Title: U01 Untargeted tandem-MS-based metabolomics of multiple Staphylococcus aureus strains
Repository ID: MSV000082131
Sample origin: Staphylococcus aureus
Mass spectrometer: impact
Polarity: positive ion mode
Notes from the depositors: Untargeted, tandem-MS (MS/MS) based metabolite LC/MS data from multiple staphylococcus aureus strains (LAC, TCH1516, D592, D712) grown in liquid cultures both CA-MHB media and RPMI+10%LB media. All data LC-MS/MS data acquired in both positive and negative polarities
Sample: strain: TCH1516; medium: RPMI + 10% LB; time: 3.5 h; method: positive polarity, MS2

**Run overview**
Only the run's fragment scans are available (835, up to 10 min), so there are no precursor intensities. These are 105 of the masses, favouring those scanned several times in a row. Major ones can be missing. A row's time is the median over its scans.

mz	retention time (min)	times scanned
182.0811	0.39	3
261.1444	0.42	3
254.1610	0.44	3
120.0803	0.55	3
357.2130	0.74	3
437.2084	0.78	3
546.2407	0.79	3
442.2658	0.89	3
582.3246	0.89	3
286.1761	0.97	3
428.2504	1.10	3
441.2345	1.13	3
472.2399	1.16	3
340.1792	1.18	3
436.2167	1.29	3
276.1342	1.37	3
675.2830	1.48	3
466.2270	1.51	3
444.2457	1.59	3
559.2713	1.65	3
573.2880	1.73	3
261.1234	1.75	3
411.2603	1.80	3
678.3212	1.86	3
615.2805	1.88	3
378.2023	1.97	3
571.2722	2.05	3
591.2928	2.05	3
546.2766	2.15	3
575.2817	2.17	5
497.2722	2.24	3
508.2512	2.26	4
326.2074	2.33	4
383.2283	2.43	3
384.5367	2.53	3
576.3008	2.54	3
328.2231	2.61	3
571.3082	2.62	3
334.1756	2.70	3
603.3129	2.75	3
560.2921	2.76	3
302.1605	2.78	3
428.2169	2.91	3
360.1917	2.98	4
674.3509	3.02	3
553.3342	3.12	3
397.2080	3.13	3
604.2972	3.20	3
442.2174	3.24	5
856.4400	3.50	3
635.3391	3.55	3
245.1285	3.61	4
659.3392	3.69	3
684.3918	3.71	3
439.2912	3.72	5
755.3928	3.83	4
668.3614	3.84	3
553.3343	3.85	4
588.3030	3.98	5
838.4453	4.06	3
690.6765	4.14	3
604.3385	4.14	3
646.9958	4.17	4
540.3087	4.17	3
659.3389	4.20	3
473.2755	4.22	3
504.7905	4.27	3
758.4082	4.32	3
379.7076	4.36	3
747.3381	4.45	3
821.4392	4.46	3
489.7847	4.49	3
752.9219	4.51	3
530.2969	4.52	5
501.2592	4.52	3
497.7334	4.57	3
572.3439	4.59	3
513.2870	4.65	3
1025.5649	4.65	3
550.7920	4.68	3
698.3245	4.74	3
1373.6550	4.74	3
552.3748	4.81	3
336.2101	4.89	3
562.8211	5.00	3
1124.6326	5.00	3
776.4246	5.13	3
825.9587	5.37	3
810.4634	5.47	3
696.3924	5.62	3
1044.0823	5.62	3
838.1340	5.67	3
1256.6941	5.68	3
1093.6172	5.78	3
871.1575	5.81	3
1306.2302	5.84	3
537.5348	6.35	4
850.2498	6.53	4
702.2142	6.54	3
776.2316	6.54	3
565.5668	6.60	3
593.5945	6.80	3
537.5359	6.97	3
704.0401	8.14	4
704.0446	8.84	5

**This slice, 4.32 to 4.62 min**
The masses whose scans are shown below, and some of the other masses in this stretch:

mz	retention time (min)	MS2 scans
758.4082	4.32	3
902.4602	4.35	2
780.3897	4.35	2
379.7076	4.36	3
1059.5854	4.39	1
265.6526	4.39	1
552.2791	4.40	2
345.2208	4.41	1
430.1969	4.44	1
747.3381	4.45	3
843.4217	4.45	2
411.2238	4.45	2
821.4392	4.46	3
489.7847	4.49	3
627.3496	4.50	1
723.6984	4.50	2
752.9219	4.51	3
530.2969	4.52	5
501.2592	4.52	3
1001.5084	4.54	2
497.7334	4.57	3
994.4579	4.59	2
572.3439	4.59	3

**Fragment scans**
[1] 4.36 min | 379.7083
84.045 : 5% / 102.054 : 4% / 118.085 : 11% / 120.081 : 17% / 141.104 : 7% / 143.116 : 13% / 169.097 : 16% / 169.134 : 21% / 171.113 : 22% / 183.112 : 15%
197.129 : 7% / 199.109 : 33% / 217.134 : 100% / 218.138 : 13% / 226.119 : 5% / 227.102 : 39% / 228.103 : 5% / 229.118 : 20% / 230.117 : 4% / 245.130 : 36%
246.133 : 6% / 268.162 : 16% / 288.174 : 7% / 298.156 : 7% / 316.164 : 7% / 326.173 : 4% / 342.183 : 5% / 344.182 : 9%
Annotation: Small ions: 169.134 C9H17N2O+, 120.081 C8H10N+, 118.085 C5H12NO2+, 84.045 C4H6NO+. Often a marker: 120.081 (phenylalanine immonium); isomers are possible.

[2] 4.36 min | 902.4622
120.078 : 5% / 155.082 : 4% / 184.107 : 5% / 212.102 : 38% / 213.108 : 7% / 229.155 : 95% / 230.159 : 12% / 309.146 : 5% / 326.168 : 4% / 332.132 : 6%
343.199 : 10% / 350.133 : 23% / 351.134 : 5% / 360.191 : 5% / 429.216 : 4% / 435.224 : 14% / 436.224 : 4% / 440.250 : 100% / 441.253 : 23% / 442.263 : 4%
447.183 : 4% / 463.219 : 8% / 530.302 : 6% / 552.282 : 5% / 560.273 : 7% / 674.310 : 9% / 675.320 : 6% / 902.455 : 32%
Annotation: [M+H]+ of C42H63N9O13; a weak lead is CCC(C)C(NC(=O)C1CCCN1C(=O)C(CC(N)=O)NC(=O)C1CCCN1C(=O)C(NC(=O)C(CC(=O)O)NC(=O)C(CO)NC(=O)C(N)Cc1ccccc1)C(C)CC)C(=O)O or something close to it.
Peaks:
155.082 C7H11N2O2+
184.107 C8H14N3O2+
212.102 C9H14N3O3+
229.155 C11H21N2O3+
902.455 precursor
Ranked candidates for C42H63N9O13 [M+H]+:
CCC(C)C(NC(=O)C1CCCN1C(=O)C(CC(N)=O)NC(=O)C1CCCN1C(=O)C(NC(=O)C(CC(=O)O)NC(=O)C(CO)NC(=O)C(N)Cc1ccccc1)C(C)CC)C(=O)O (0.28)
none of these (0.72)

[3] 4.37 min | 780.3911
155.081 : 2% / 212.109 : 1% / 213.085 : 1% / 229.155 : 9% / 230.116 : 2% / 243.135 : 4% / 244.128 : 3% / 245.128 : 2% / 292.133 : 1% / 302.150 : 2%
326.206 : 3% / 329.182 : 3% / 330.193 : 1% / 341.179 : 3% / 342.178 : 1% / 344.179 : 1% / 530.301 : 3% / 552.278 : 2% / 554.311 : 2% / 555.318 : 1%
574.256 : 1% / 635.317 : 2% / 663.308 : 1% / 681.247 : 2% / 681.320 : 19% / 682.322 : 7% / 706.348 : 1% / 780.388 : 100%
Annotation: Likely formula C37H55N7O10 ([M+Na]+, ion C37H55N7NaO10+). Another ion of the same compound would help confirm this.
Peaks:
155.081 C7H11N2O2+
780.388 precursor

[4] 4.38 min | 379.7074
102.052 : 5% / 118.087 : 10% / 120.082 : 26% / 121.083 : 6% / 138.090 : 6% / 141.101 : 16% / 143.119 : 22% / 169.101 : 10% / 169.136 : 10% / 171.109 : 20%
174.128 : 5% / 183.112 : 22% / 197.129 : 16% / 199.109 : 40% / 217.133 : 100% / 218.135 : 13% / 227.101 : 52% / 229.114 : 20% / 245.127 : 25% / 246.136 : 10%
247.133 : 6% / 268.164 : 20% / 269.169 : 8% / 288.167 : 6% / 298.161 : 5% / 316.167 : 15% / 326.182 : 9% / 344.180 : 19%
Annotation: Small ions: 174.128 C12H16N+, 118.087 C5H12NO2+.

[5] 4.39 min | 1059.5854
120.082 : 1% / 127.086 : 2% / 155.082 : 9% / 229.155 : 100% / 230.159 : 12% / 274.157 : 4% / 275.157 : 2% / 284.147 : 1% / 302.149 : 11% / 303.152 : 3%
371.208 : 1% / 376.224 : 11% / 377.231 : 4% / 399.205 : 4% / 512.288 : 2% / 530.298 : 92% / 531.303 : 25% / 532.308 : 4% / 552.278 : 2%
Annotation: Composition C54H79N10O12+; not identified further.

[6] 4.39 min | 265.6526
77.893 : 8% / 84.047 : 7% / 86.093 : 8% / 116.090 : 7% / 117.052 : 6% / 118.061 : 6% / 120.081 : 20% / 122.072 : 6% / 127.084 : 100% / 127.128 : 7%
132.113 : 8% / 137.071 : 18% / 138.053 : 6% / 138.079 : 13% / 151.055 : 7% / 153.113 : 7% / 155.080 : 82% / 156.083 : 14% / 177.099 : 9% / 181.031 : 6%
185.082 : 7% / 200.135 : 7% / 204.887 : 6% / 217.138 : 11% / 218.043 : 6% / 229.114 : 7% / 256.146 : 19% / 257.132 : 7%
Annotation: No confident match or formula.

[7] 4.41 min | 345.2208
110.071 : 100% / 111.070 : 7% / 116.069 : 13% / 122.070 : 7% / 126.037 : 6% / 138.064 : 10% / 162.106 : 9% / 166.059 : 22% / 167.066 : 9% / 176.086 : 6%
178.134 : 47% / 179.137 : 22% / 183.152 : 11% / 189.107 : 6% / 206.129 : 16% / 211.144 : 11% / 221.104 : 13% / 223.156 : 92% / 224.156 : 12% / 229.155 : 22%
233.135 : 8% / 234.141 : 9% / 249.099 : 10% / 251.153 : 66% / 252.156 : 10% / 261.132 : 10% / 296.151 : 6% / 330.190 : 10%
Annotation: Reads as magnesium adduct ion (MgC13H34N2O5Na+).

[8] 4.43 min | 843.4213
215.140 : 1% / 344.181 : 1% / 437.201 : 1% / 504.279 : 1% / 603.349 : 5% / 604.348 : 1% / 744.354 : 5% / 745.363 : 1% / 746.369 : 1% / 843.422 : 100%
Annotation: Likely formula C38H60N8O12 ([M+Na]+, ion C38H60N8NaO12+). Another ion of the same compound would help confirm this.

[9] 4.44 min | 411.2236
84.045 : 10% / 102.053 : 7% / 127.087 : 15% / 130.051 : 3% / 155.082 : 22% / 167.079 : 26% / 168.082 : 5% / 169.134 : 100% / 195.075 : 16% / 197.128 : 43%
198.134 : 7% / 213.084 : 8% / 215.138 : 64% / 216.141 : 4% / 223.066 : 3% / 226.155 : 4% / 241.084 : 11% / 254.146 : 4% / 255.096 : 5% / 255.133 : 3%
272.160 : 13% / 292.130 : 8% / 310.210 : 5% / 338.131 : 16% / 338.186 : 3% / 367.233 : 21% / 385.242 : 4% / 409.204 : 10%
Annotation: Neutral losses: CO2 to 367.233. Small ions: 84.045 C4H6NO+.

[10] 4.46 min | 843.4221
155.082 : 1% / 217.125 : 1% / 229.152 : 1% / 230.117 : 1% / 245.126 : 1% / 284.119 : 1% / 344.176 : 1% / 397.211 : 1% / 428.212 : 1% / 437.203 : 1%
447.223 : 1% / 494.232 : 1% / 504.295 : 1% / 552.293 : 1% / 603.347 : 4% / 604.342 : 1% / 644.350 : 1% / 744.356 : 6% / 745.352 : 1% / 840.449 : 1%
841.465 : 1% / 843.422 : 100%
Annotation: Likely formula C38H60N8O12 ([M+Na]+, ion C38H60N8NaO12+). Another ion of the same compound would help confirm this.
Peaks:
230.117 C14H16NO2+
843.422 precursor

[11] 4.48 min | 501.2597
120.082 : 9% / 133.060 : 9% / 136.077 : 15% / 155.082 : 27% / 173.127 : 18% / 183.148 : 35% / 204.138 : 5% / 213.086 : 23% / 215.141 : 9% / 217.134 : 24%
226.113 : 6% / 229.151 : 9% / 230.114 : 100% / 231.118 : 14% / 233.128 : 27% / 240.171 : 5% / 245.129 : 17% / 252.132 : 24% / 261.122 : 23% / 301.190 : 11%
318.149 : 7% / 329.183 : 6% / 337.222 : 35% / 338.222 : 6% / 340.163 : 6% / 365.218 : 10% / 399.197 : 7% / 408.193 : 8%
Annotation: Candidate ion formulas, none certain: C27H37N2O7+, score 0.09. Small ions: 120.082 C8H10N+.

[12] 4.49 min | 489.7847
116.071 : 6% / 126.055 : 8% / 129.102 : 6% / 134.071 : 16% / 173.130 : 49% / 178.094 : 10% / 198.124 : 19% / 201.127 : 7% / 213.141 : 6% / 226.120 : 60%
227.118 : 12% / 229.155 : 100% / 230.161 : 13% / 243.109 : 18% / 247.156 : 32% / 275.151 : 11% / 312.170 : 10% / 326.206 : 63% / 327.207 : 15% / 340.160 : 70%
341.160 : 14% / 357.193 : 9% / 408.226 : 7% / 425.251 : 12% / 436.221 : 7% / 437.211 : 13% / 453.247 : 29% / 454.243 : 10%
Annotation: Small ions: 116.071 C5H10NO2+.

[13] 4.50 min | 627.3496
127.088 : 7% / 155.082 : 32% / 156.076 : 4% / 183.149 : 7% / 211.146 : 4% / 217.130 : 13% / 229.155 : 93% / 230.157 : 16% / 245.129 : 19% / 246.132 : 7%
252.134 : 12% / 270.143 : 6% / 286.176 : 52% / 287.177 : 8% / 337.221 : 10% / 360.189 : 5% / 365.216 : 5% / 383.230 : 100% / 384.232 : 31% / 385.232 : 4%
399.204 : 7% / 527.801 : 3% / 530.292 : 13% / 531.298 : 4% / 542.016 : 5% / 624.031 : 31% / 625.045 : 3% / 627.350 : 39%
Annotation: [M+H]+ of C32H46N6O7; a weak lead is Isoleucine, L-prolyl-phenylalanyl-prolylglycyl-prolyl-, CCC(C)C(NC(=O)C1CCCN1C(=O)CNC(=O)C1CCCN1C(=O)C(Cc1ccccc1)NC(=O)C1CCCN1)C(=O)O or something close to it.
Peaks:
127.088 C6H11N2O+
155.082 C7H11N2O2+
183.149 C10H19N2O+
211.146 C16H19+
217.130 C8H17N4O3+
229.155 C11H21N2O3+
245.129 C14H17N2O2+
252.134 C12H18N3O3+
286.176 C13H24N3O4+
399.204 C21H27N4O4+
530.292 C27H40N5O6+ loss of C5H7NO
627.350 precursor

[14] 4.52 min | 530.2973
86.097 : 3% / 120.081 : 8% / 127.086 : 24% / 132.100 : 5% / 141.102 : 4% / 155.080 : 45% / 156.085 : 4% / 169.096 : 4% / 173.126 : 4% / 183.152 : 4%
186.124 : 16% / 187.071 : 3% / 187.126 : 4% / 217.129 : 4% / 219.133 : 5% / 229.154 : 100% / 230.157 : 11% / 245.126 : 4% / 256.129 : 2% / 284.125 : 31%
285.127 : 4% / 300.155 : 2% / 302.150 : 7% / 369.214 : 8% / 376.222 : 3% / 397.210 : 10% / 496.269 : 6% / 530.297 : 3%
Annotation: [M+H]+ of C27H39N5O6; a weak lead is CCC(C)C(NC(=O)C1CCCN1C(=O)C(Cc1ccccc1)NC(=O)C1CCCN1C(=O)CN)C(=O)O or something close to it.
Peaks:
120.081 C8H10N+
127.086 C6H11N2O+
141.102 C7H13N2O+
186.124 C8H16N3O2+
219.133 C9H19N2O4+
229.154 C11H21N2O3+
302.150 C16H20N3O3+
530.297 precursor
Ranked candidates for C27H39N5O6 [M+H]+:
CCC(C)C(NC(=O)C1CCCN1C(=O)C(Cc1ccccc1)NC(=O)C1CCCN1C(=O)CN)C(=O)O (0.29)
CC(C)CC(NC(=O)C1CCCN1C(=O)C(Cc1ccccc1)NC(=O)C1CCCN1C(=O)CN)C(=O)O (0.17)
none of these (0.54)

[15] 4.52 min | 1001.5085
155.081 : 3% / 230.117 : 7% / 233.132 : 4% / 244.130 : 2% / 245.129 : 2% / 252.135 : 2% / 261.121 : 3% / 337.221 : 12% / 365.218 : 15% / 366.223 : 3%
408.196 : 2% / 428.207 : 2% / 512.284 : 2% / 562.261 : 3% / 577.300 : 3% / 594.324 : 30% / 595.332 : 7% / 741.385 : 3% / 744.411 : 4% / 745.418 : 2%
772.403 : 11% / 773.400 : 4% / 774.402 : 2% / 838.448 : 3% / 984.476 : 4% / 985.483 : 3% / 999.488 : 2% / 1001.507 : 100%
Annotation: [M+H]+ of C50H68N10O12; a weak lead is CCC(C)C(NC(=O)C1CCCN1C(=O)CNC(=O)C1CCCN1C(=O)C(Cc1ccccc1)NC(=O)C1CCCN1C(=O)C(N)Cc1ccc(O)cc1)C(=O)N1CCCC1C(=O)NC(CC(N)=O)C(=O)O or something close to it.
Peaks:
155.081 C7H11N2O2+
230.117 C14H16NO2+
233.132 C18H17+
984.476 C50H66N9O12+ loss of NH3
985.483 C49H65N10O12+ loss of CH4
1001.507 precursor
Ranked candidates for C50H68N10O12 [M+H]+:
CCC(C)C(NC(=O)C1CCCN1C(=O)CNC(=O)C1CCCN1C(=O)C(Cc1ccccc1)NC(=O)C1CCCN1C(=O)C(N)Cc1ccc(O)cc1)C(=O)N1CCCC1C(=O)NC(CC(N)=O)C(=O)O (0.38)
none of these (0.62)

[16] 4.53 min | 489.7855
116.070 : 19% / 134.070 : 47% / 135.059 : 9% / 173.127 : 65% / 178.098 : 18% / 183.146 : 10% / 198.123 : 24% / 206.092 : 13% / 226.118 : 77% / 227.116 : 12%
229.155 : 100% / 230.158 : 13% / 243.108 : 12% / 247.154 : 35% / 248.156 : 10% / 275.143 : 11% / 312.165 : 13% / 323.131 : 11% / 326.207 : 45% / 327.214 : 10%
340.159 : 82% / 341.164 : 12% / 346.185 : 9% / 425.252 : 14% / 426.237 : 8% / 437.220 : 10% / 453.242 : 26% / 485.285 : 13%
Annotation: Small ions: 116.070 C5H10NO2+.

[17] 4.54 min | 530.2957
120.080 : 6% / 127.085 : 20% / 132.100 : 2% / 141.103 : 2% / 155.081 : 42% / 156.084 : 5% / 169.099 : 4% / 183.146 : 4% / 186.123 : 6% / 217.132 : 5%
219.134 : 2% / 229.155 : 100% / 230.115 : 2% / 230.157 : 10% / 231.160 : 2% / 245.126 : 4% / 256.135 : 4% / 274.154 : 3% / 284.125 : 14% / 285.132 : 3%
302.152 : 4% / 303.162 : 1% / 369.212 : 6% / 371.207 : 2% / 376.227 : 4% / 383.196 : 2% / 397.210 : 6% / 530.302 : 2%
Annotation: [M+H]+ of C27H39N5O6; a weak lead is CCC(C)C(NC(=O)C1CCCN1C(=O)C(Cc1ccccc1)NC(=O)C1CCCN1C(=O)CN)C(=O)O or something close to it. Likely class: Polypeptides.
Peaks:
120.080 C8H10N+
155.081 C7H11N2O2+
186.123 C8H16N3O2+
217.132 C13H17N2O+
229.155 C11H21N2O3+
369.212 C17H29N4O5+
530.302 precursor
Ranked candidates for C27H39N5O6 [M+H]+:
CCC(C)C(NC(=O)C1CCCN1C(=O)C(Cc1ccccc1)NC(=O)C1CCCN1C(=O)CN)C(=O)O (0.29)
CC(C)CC(NC(=O)C1CCCN1C(=O)C(Cc1ccccc1)NC(=O)C1CCCN1C(=O)CN)C(=O)O (0.17)
none of these (0.54)

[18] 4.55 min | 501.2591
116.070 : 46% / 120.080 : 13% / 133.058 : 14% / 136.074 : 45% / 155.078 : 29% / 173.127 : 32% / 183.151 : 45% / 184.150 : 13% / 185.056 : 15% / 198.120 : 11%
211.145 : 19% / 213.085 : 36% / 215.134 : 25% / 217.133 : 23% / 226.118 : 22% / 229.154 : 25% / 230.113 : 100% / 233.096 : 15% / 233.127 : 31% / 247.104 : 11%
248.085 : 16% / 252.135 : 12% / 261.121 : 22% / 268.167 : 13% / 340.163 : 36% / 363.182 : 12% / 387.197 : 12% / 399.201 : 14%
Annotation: Small ions: 116.070 C5H10NO2+.

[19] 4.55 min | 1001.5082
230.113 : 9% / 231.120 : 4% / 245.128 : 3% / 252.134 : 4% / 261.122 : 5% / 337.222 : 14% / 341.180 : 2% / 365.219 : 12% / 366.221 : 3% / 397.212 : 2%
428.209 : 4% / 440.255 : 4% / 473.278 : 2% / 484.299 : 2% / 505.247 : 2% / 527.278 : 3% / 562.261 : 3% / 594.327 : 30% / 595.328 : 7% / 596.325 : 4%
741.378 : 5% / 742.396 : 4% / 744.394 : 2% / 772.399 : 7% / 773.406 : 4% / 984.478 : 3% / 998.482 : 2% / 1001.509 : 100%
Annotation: [M+H]+ of C50H68N10O12; a weak lead is CCC(C)C(NC(=O)C1CCCN1C(=O)CNC(=O)C1CCCN1C(=O)C(Cc1ccccc1)NC(=O)C1CCCN1C(=O)C(N)Cc1ccc(O)cc1)C(=O)N1CCCC1C(=O)NC(CC(N)=O)C(=O)O or something close to it. Likely class: Carboxylic acids and derivatives.
Peaks:
245.128 C14H17N2O2+
252.134 C12H18N3O3+
984.478 C50H66N9O12+ loss of NH3
1001.509 precursor
Ranked candidates for C50H68N10O12 [M+H]+:
CCC(C)C(NC(=O)C1CCCN1C(=O)CNC(=O)C1CCCN1C(=O)C(Cc1ccccc1)NC(=O)C1CCCN1C(=O)C(N)Cc1ccc(O)cc1)C(=O)N1CCCC1C(=O)NC(CC(N)=O)C(=O)O (0.38)
none of these (0.62)

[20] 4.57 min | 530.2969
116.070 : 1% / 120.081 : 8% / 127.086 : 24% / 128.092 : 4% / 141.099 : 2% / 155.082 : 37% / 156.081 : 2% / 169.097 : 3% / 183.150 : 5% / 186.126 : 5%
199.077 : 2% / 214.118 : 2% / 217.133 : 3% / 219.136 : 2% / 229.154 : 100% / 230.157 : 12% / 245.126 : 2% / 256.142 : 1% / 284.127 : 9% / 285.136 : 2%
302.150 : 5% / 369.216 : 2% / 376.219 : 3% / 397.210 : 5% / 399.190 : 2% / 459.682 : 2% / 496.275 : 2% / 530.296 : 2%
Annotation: [M+H]+ of C27H39N5O6; a weak lead is CCC(C)C(NC(=O)C1CCCN1C(=O)C(Cc1ccccc1)NC(=O)C1CCCN1C(=O)CN)C(=O)O or something close to it.
Peaks:
120.081 C8H10N+
127.086 C6H11N2O+
155.082 C7H11N2O2+
183.150 C10H19N2O+
186.126 C13H16N+
229.154 C11H21N2O3+
284.127 C17H18NO3+
302.150 C16H20N3O3+
530.296 precursor
Ranked candidates for C27H39N5O6 [M+H]+:
CCC(C)C(NC(=O)C1CCCN1C(=O)C(Cc1ccccc1)NC(=O)C1CCCN1C(=O)CN)C(=O)O (0.29)
CC(C)CC(NC(=O)C1CCCN1C(=O)C(Cc1ccccc1)NC(=O)C1CCCN1C(=O)CN)C(=O)O (0.17)
none of these (0.54)

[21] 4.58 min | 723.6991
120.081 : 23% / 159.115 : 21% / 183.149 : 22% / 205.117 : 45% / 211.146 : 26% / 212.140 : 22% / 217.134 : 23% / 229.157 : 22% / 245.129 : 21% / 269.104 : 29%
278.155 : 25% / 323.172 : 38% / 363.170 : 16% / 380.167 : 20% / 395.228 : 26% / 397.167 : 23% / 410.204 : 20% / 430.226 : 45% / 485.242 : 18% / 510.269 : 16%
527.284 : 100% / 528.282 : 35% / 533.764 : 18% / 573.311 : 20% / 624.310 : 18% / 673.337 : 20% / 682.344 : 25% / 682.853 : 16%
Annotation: Small ions: 120.081 C8H10N+. Often a marker: 120.081 (phenylalanine immonium); isomers are possible.

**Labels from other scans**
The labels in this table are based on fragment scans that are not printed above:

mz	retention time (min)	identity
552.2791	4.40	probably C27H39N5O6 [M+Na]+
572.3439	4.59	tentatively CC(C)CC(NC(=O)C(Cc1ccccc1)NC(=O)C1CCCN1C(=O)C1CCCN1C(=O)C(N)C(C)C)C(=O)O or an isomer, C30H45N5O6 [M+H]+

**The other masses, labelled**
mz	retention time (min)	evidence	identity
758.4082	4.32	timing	probably [M+H]+ of the molecule that gives 780.3897 (C37H55N7O10)
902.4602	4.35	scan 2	tentatively CCC(C)C(NC(=O)C1CCCN1C(=O)C(CC(N)=O)NC(=O)C1CCCN1C(=O)C(NC(=O)C(CC(=O)O)NC(=O)C(CO)NC(=O)C(N)Cc1ccccc1)C(C)CC)C(=O)O or an isomer, C42H63N9O13 [M+H]+
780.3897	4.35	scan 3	probably C37H55N7O10 [M+Na]+
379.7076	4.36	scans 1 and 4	unknown
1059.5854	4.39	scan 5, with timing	probably [2M+H]+ of the molecule that gives 552.2791 (C27H39N5O6)
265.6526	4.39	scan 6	unknown
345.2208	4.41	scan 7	probably a magnesium adduct ion
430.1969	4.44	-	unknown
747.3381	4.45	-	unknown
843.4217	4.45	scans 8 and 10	probably C38H60N8O12 [M+Na]+
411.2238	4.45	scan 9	unknown
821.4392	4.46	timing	probably [M+H]+ of the molecule that gives 843.4217 (C38H60N8O12)
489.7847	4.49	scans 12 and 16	unknown
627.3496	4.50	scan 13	tentatively Isoleucine, L-prolyl-phenylalanyl-prolylglycyl-prolyl- or an isomer, C32H46N6O7 [M+H]+
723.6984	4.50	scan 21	unknown
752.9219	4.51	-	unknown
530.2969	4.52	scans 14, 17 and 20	tentatively CCC(C)C(NC(=O)C1CCCN1C(=O)C(Cc1ccccc1)NC(=O)C1CCCN1C(=O)CN)C(=O)O or an isomer, C27H39N5O6 [M+H]+
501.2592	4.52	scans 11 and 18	unknown
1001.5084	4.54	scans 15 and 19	tentatively CCC(C)C(NC(=O)C1CCCN1C(=O)CNC(=O)C1CCCN1C(=O)C(Cc1ccccc1)NC(=O)C1CCCN1C(=O)C(N)Cc1ccc(O)cc1)C(=O)N1CCCC1C(=O)NC(CC(N)=O)C(=O)O or an isomer, C50H68N10O12 [M+H]+
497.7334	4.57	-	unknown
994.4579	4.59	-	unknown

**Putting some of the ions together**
- At 4.35 min, 2 masses probably come from one molecule, C37H55N7O10: 780.3897 [M+Na]+ and 758.4082 [M+H]+.
- At 4.40 min, 2 masses probably come from one molecule, C27H39N5O6: 552.2791 [M+Na]+ and 1059.5854 [2M+H]+.
- At 4.45 min, 2 masses probably come from one molecule, C38H60N8O12: 843.4217 [M+Na]+ and 821.4392 [M+H]+.